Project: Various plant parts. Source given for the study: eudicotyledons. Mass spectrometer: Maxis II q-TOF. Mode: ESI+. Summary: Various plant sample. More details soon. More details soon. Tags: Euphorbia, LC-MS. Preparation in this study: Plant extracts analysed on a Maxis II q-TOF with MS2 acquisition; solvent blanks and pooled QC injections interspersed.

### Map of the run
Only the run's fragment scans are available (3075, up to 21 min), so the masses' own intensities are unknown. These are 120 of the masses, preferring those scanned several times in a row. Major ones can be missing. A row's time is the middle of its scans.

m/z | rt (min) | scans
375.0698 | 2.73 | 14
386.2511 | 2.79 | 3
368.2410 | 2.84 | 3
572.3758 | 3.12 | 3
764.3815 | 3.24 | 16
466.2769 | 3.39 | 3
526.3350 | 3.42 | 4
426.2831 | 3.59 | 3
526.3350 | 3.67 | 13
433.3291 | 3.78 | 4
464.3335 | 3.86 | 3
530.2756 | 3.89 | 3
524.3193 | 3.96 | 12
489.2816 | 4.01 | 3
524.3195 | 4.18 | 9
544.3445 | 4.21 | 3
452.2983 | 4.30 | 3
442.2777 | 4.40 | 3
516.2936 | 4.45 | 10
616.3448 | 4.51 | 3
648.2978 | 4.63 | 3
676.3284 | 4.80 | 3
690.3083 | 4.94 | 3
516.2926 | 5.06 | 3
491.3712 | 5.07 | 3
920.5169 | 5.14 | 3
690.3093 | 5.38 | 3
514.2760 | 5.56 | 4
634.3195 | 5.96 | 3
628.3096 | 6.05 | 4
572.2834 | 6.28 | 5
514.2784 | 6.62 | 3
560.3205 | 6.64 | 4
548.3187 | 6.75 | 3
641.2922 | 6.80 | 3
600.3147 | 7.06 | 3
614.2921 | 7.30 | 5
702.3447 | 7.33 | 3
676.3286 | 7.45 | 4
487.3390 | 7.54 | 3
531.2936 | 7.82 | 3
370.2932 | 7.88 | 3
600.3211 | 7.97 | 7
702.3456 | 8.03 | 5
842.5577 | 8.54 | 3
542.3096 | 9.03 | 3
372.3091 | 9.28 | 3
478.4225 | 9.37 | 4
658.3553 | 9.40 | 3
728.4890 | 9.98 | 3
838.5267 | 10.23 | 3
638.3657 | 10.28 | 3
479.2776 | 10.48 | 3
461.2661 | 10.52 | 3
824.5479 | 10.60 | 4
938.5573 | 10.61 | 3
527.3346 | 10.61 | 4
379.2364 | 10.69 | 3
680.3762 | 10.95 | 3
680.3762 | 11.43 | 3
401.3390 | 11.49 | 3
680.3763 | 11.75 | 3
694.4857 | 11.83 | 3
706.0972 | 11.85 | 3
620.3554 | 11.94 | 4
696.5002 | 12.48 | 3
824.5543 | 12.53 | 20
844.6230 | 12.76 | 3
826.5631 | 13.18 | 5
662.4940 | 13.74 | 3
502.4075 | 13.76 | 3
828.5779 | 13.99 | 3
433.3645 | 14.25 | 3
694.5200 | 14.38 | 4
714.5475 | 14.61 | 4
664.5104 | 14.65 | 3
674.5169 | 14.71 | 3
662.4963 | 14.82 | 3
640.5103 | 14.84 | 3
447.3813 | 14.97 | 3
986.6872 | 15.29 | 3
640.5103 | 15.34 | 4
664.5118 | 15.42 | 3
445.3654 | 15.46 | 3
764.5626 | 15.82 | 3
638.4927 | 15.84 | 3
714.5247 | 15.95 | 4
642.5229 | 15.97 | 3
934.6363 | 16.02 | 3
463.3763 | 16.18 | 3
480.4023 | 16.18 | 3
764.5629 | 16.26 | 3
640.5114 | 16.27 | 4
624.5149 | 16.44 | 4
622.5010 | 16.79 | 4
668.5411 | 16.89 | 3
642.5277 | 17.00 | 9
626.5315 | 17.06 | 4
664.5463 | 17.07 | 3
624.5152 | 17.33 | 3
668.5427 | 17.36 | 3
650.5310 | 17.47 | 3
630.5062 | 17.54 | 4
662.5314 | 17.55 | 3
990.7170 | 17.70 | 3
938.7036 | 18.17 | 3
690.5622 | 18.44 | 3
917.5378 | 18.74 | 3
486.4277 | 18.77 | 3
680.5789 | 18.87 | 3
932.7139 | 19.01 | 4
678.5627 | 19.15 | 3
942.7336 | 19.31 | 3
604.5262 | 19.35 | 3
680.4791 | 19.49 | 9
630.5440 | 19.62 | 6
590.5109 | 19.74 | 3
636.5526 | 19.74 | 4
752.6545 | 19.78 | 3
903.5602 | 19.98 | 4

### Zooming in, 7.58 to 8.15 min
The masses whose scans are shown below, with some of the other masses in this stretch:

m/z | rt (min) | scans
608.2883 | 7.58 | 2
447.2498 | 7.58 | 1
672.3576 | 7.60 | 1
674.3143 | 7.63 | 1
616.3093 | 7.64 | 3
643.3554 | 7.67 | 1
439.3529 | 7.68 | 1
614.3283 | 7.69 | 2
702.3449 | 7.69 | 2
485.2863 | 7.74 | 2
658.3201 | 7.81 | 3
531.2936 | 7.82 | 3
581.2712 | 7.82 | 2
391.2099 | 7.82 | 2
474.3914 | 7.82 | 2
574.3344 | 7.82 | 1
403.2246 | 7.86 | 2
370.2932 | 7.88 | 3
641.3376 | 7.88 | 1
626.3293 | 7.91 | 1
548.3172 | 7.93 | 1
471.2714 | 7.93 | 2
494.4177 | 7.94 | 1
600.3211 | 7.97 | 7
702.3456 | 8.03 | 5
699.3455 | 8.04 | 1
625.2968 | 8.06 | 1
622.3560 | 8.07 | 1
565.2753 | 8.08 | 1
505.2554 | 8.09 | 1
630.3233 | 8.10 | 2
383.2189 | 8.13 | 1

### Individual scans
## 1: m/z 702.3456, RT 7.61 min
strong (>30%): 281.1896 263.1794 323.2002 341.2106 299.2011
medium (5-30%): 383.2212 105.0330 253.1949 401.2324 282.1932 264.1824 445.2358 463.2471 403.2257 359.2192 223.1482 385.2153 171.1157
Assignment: Likely formula C37H48O12 ([M+NH4]+, ion C37H52NO12+). Confidence 0.99.
Peaks: 463.2471 = C29H35O5+; 445.2358 = C29H33O4+; 403.2257 = C27H31O3+; 401.2324 = C24H33O5+; 385.2153 = C27H29O2+; 383.2212 = C24H31O4+; 359.2192 = C22H31O4+; 341.2106 = C22H29O3+; 323.2002 = C22H27O2+; 299.2011 = C20H27O2+; 281.1896 = C20H25O+; 263.1794 = C20H23+; 253.1949 = C19H25+; 223.1482 = C17H19+; 171.1157 = C13H15+; 105.0330 = C7H5O+

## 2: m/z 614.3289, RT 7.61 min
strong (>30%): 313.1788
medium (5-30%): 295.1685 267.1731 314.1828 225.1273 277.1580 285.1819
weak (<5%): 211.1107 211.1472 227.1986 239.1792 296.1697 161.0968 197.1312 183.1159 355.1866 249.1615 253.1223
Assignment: Likely formula C34H44O9 ([M+NH4]+, ion C34H48NO9+). Confidence 0.88.
Peaks: 313.1788 = C20H25O3+; 295.1685 = C20H23O2+; 277.1580 = C20H21O+; 267.1731 = C19H23O+; 239.1792 = C18H23+; 227.1986 = C14H27O2+; 225.1273 = C16H17O+; 211.1472 = C16H19+; 211.1107 = C15H15O+

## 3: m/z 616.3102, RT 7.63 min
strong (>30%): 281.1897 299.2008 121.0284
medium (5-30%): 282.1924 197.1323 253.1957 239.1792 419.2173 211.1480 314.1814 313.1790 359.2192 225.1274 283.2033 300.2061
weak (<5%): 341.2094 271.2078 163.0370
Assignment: Likely formula C33H42O10 ([M+NH4]+, ion C33H46NO10+). Confidence 0.98.
Peaks: 359.2192 = C22H31O4+; 341.2094 = C22H29O3+; 314.1814 = C12H28NO8+; 313.1790 = C20H25O3+; 299.2008 = C20H27O2+; 283.2033 = C20H27O+; 281.1897 = C20H25O+; 253.1957 = C19H25+; 239.1792 = C18H23+; 225.1274 = C16H17O+; 211.1480 = C16H19+; 197.1323 = C15H17+; 121.0284 = C7H5O2+

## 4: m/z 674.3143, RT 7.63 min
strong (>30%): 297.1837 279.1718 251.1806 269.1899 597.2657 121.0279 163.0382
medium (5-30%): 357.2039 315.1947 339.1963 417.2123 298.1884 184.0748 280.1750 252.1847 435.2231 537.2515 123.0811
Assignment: Fragments with one fitting formula: 123.0811 C8H11O+. No formula scored well. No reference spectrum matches.

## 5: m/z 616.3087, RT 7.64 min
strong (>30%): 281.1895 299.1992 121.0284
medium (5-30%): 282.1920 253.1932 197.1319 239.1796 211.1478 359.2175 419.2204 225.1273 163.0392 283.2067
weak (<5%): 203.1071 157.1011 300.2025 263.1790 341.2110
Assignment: Likely formula C33H42O10 ([M+NH4]+, ion C33H46NO10+). Confidence 0.99.
Peaks: 419.2204 = C27H31O4+; 299.1992 = C20H27O2+; 281.1895 = C20H25O+; 253.1932 = C19H25+; 239.1796 = C18H23+; 225.1273 = C16H17O+; 211.1478 = C16H19+; 203.1071 = C13H15O2+; 197.1319 = C15H17+; 163.0392 = C9H7O3+; 157.1011 = C12H13+; 121.0284 = C7H5O2+

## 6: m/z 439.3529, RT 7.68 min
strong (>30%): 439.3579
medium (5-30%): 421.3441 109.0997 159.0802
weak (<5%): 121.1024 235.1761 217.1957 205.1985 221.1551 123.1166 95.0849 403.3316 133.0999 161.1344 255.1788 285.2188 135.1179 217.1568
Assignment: The ion is C30H47O2+.

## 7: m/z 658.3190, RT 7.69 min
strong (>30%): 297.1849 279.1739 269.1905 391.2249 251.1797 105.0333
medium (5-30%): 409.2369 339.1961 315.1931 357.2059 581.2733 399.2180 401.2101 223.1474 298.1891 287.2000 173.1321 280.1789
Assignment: Likely formula C35H44O11 ([M+NH4]+, ion C35H48NO11+). Confidence 0.96.
Peaks: 581.2733 = C33H41O9+; 409.2369 = C26H33O4+; 401.2101 = C27H29O3+; 399.2180 = C27H29NO2+•; 391.2249 = C26H31O3+; 357.2059 = C22H29O4+; 339.1961 = C22H27O3+; 315.1931 = C20H27O3+; 297.1849 = C20H25O2+; 287.2000 = C19H27O2+; 279.1739 = C20H23O+; 269.1905 = C19H25O+; 251.1797 = C19H23+; 223.1474 = C17H19+; 173.1321 = C13H17+; 105.0333 = C7H5O+

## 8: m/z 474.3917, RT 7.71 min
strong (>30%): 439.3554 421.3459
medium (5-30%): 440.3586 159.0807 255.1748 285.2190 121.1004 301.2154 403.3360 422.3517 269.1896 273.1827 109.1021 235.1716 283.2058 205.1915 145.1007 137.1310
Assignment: Likely formula C30H48O3 ([M+NH4]+, ion C30H52NO3+). Confidence 0.97.
Peaks: 439.3554 = C30H47O2+; 421.3459 = C30H45O+; 403.3360 = C30H43+; 301.2154 = C20H29O2+; 285.2190 = C20H29O+; 273.1827 = C18H25O2+; 255.1748 = C18H23O+; 159.0807 = C11H11O+

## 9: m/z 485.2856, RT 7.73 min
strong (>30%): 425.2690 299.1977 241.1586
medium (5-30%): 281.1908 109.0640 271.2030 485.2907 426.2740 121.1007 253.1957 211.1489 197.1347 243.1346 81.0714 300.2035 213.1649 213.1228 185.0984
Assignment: Tentative composition C29H41O6+. Confidence 0.63.
Peaks: 485.2907 = C29H41O6+ (precursor); 425.2690 = C27H37O4+; 281.1908 = C20H25O+; 253.1957 = C19H25+; 241.1586 = C17H21O+; 109.0640 = C7H9O+

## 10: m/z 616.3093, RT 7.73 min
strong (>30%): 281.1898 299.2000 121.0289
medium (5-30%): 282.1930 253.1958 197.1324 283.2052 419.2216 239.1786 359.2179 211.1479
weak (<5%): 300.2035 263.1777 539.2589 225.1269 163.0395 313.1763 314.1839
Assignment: Likely formula C33H42O10 ([M+NH4]+, ion C33H46NO10+). Confidence 0.99.
Peaks: 419.2216 = C27H31O4+; 299.2000 = C20H27O2+; 283.2052 = C20H27O+; 281.1898 = C20H25O+; 263.1777 = C20H23+; 253.1958 = C19H25+; 239.1786 = C18H23+; 225.1269 = C16H17O+; 211.1479 = C16H19+; 197.1324 = C15H17+; 163.0395 = C9H7O3+; 121.0289 = C7H5O2+

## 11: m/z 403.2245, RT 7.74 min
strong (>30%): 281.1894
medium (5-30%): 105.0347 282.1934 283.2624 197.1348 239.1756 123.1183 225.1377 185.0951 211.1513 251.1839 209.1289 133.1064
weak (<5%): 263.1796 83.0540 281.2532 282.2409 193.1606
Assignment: Tentative composition C27H31O3+. Confidence 0.54.
Peaks: 281.1894 = C20H25O+; 263.1796 = C20H23+; 185.0951 = C13H13O+

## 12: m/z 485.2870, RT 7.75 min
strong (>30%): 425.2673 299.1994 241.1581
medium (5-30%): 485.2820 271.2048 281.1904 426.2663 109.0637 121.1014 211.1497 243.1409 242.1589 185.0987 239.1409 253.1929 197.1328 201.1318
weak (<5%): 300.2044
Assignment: Tentative composition C29H41O6+. Confidence 0.63.
Peaks: 425.2673 = C27H37O4+; 299.1994 = C20H27O2+; 281.1904 = C20H25O+; 271.2048 = C19H27O+; 253.1929 = C19H25+; 241.1581 = C17H21O+; 239.1409 = C17H19O+; 197.1328 = C15H17+; 109.0637 = C7H9O+

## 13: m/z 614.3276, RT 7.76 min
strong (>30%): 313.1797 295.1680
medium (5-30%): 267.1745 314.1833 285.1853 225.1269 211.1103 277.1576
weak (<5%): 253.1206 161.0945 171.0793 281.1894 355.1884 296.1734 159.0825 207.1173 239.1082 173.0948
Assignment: Likely formula C34H44O9 ([M+NH4]+, ion C34H48NO9+). Confidence 0.88.
Peaks: 355.1884 = C22H27O4+; 313.1797 = C20H25O3+; 295.1680 = C20H23O2+; 285.1853 = C19H25O2+; 281.1894 = C20H25O+; 277.1576 = C20H21O+; 267.1745 = C19H23O+; 253.1206 = C17H17O2+; 225.1269 = C16H17O+; 211.1103 = C15H15O+; 171.0793 = C12H11O+

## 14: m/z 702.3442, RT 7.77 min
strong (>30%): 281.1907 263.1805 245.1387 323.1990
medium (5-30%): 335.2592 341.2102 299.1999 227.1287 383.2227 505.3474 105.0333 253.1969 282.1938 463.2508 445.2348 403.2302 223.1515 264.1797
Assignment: The ion is C37H52NO12+. Confidence 0.99.
Peaks: 463.2508 = C22H39O10+; 445.2348 = C29H33O4+; 403.2302 = C20H35O8+; 341.2102 = C22H29O3+; 323.1990 = C22H27O2+; 299.1999 = C20H27O2+; 281.1907 = C20H25O+; 264.1797 = C12H26NO5+; 245.1387 = C12H21O5+; 227.1287 = C15H17NO+•; 105.0333 = C7H5O+

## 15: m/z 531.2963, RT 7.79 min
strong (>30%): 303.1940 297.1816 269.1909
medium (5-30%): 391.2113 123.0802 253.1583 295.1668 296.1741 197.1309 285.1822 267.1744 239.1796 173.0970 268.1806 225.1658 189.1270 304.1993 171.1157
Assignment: Fragments with one fitting formula: 171.1157 C13H15+. No formula scored well. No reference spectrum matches.

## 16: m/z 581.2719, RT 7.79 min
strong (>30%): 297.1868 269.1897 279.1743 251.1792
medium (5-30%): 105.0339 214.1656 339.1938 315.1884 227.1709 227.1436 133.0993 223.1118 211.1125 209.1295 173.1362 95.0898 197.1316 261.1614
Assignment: The ion is C33H41O9+. Confidence 0.98. Class: Prenol lipids.
Peaks: 339.1938 = C22H27O3+; 279.1743 = C20H23O+; 269.1897 = C19H25O+; 261.1614 = C20H21+; 251.1792 = C19H23+; 227.1436 = C16H19O+; 223.1118 = C16H15O+; 197.1316 = C15H17+; 105.0339 = C7H5O+

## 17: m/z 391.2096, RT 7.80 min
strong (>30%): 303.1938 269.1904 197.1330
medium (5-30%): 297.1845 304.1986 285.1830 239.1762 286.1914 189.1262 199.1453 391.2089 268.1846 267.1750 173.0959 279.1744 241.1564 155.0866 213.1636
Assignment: Tentative composition C22H31O6+. Confidence 0.63.
Peaks: 391.2089 = C22H31O6+ (precursor); 303.1938 = C19H27O3+; 297.1845 = C20H25O2+; 286.1914 = C19H26O2+•; 285.1830 = C19H25O2+; 279.1744 = C20H23O+; 269.1904 = C19H25O+; 267.1750 = C19H23O+; 213.1636 = C16H21+; 197.1330 = C15H17+; 189.1262 = C13H17O+; 173.0959 = C12H13O+

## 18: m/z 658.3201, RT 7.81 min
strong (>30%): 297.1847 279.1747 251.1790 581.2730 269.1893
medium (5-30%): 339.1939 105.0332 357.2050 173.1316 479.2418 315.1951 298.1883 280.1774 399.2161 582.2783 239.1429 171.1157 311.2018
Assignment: Likely formula C35H44O11 ([M+NH4]+, ion C35H48NO11+). Confidence 0.97.
Peaks: 581.2730 = C33H41O9+; 479.2418 = C29H35O6+; 399.2161 = C24H31O5+; 357.2050 = C22H29O4+; 339.1939 = C22H27O3+; 315.1951 = C20H27O3+; 297.1847 = C20H25O2+; 279.1747 = C20H23O+; 269.1893 = C19H25O+; 251.1790 = C19H23+; 239.1429 = C17H19O+; 173.1316 = C13H17+; 171.1157 = C13H15+; 105.0332 = C7H5O+

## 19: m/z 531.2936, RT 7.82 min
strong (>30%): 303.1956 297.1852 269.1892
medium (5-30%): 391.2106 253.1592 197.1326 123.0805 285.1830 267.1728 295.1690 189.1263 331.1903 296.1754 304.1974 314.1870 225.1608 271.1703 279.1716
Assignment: Tentative composition C30H43O8+. Confidence 0.54.
Peaks: 391.2106 = C22H31O6+; 331.1903 = C20H27O4+; 314.1870 = C20H26O3+•; 303.1956 = C19H27O3+; 297.1852 = C20H25O2+; 296.1754 = C20H24O2+•; 295.1690 = C20H23O2+; 285.1830 = C19H25O2+; 269.1892 = C19H25O+; 267.1728 = C19H23O+; 253.1592 = C18H21O+; 197.1326 = C15H17+; 189.1263 = C13H17O+; 123.0805 = C8H11O+

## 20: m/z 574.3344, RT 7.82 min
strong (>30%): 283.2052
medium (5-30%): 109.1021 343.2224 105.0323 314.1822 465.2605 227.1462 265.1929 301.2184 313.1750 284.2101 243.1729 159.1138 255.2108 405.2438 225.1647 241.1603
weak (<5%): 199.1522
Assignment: Likely formula C32H44O8 ([M+NH4]+, ion C32H48NO8+). A better scan would help confirm this. Confidence 0.76.
Peaks: 465.2605 = C29H37O5+; 283.2052 = C20H27O+; 265.1929 = C20H25+; 255.2108 = C19H27+; 243.1729 = C17H23O+; 105.0323 = C7H5O+

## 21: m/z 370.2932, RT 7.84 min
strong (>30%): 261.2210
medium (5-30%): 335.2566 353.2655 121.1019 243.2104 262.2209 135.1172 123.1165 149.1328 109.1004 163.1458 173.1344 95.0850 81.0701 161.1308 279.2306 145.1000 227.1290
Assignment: Likely formula C21H36O4 ([M+NH4]+, ion C21H40NO4+). Confidence 1.00.
Peaks: 353.2655 = C21H37O4+; 335.2566 = C21H35O3+; 279.2306 = C18H31O2+; 261.2210 = C18H29O+; 243.2104 = C18H27+; 149.1328 = C11H17+; 123.1165 = C9H15+; 109.1004 = C8H13+; 95.0850 = C7H11+; 81.0701 = C6H9+

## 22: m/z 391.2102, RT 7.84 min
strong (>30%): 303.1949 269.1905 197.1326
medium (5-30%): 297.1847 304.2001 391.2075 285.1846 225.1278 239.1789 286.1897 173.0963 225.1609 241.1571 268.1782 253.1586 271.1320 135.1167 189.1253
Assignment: Tentative composition C22H31O6+. Confidence 0.63.
Peaks: 391.2075 = C22H31O6+ (precursor); 303.1949 = C19H27O3+; 297.1847 = C20H25O2+; 285.1846 = C19H25O2+; 271.1320 = C17H19O3+; 269.1905 = C19H25O+; 253.1586 = C18H21O+; 241.1571 = C17H21O+; 239.1789 = C18H23+; 225.1278 = C16H17O+; 197.1326 = C15H17+; 173.0963 = C12H13O+

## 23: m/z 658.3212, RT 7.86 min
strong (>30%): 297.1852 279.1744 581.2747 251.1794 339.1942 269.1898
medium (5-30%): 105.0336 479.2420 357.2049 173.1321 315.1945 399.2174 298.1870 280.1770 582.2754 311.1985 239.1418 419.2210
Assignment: Likely formula C35H44O11 ([M+NH4]+, ion C35H48NO11+). Confidence 0.96.
Peaks: 581.2747 = C33H41O9+; 479.2420 = C29H35O6+; 419.2210 = C27H31O4+; 399.2174 = C24H31O5+; 357.2049 = C22H29O4+; 339.1942 = C22H27O3+; 315.1945 = C20H27O3+; 311.1985 = C21H27O2+; 297.1852 = C20H25O2+; 279.1744 = C20H23O+; 269.1898 = C19H25O+; 251.1794 = C19H23+; 239.1418 = C17H19O+; 173.1321 = C13H17+; 105.0336 = C7H5O+

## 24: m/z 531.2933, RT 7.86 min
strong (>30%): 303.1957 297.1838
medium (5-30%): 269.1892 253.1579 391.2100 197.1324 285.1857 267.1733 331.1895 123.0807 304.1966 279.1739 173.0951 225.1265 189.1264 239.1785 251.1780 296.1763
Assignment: Tentative composition C30H43O8+. Confidence 0.54.
Peaks: 391.2100 = C22H31O6+; 331.1895 = C20H27O4+; 303.1957 = C19H27O3+; 297.1838 = C20H25O2+; 285.1857 = C19H25O2+; 279.1739 = C20H23O+; 269.1892 = C19H25O+; 267.1733 = C19H23O+; 253.1579 = C18H21O+; 251.1780 = C19H23+; 239.1785 = C18H23+; 225.1265 = C16H17O+; 197.1324 = C15H17+; 189.1264 = C13H17O+; 173.0951 = C12H13O+; 123.0807 = C8H11O+

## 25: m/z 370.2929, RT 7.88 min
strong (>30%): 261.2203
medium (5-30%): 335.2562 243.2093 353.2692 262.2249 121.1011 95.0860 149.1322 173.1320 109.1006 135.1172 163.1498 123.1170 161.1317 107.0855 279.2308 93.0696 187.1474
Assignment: Likely formula C21H36O4 ([M+NH4]+, ion C21H40NO4+). Confidence 1.00.
Peaks: 353.2692 = C21H37O4+; 335.2562 = C21H35O3+; 279.2308 = C18H31O2+; 261.2203 = C18H29O+; 243.2093 = C18H27+; 187.1474 = C14H19+; 173.1320 = C13H17+; 149.1322 = C11H17+; 123.1170 = C9H15+; 109.1006 = C8H13+; 107.0855 = C8H11+; 95.0860 = C7H11+; 93.0696 = C7H9+

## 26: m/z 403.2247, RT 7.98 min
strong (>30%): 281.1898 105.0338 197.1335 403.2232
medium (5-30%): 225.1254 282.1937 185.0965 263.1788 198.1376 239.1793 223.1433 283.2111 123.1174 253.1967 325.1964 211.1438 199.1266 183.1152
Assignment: Tentative composition C27H31O3+. Confidence 0.54.
Peaks: 403.2232 = C27H31O3+ (precursor); 281.1898 = C20H25O+; 263.1788 = C20H23+; 239.1793 = C18H23+; 225.1254 = C16H17O+; 185.0965 = C13H13O+; 183.1152 = C14H15+; 123.1174 = C9H15+; 105.0338 = C7H5O+

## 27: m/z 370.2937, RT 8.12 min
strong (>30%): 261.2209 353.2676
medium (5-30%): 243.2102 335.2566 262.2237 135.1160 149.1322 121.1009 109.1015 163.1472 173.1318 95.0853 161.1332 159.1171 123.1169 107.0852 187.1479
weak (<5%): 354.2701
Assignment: Likely formula C21H36O4 ([M+NH4]+, ion C21H40NO4+). Confidence 1.00.
Peaks: 353.2676 = C21H37O4+; 335.2566 = C21H35O3+; 261.2209 = C18H29O+; 243.2102 = C18H27+; 187.1479 = C14H19+; 173.1318 = C13H17+; 163.1472 = C12H19+; 149.1322 = C11H17+; 123.1169 = C9H15+; 109.1015 = C8H13+; 107.0852 = C8H11+; 95.0853 = C7H11+

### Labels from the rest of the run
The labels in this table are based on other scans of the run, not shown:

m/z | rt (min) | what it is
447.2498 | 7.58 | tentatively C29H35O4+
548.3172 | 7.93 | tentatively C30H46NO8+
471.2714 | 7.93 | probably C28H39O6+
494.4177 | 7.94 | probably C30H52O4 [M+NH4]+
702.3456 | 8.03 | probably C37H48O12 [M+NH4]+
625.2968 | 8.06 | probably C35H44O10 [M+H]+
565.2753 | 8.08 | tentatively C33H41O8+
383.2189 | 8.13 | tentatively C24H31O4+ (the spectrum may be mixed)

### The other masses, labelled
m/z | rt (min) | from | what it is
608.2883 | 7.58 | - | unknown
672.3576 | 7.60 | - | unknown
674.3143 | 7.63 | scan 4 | unknown
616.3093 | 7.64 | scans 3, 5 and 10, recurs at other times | probably C33H42O10 [M+NH4]+ (perhaps background, or a peak's tail)
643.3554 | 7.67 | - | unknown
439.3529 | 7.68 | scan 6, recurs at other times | probably C30H47O2+ (perhaps background, or a peak's tail)
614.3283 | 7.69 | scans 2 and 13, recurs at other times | probably C34H44O9 [M+NH4]+ (perhaps background, or a peak's tail)
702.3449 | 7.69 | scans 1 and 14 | probably C37H48O12 [M+NH4]+
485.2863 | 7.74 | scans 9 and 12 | tentatively C29H41O6+
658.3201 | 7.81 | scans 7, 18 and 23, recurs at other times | probably C35H44O11 [M+NH4]+ (perhaps background, or a peak's tail)
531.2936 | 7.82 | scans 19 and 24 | tentatively C30H43O8+
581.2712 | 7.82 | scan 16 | C33H41O9+
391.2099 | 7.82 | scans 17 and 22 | tentatively C22H31O6+
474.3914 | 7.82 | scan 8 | probably C30H48O3 [M+NH4]+
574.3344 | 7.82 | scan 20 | probably C32H44O8 [M+NH4]+
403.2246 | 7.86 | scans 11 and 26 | tentatively C27H31O3+
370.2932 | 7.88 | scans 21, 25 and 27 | probably C21H36O4 [M+NH4]+
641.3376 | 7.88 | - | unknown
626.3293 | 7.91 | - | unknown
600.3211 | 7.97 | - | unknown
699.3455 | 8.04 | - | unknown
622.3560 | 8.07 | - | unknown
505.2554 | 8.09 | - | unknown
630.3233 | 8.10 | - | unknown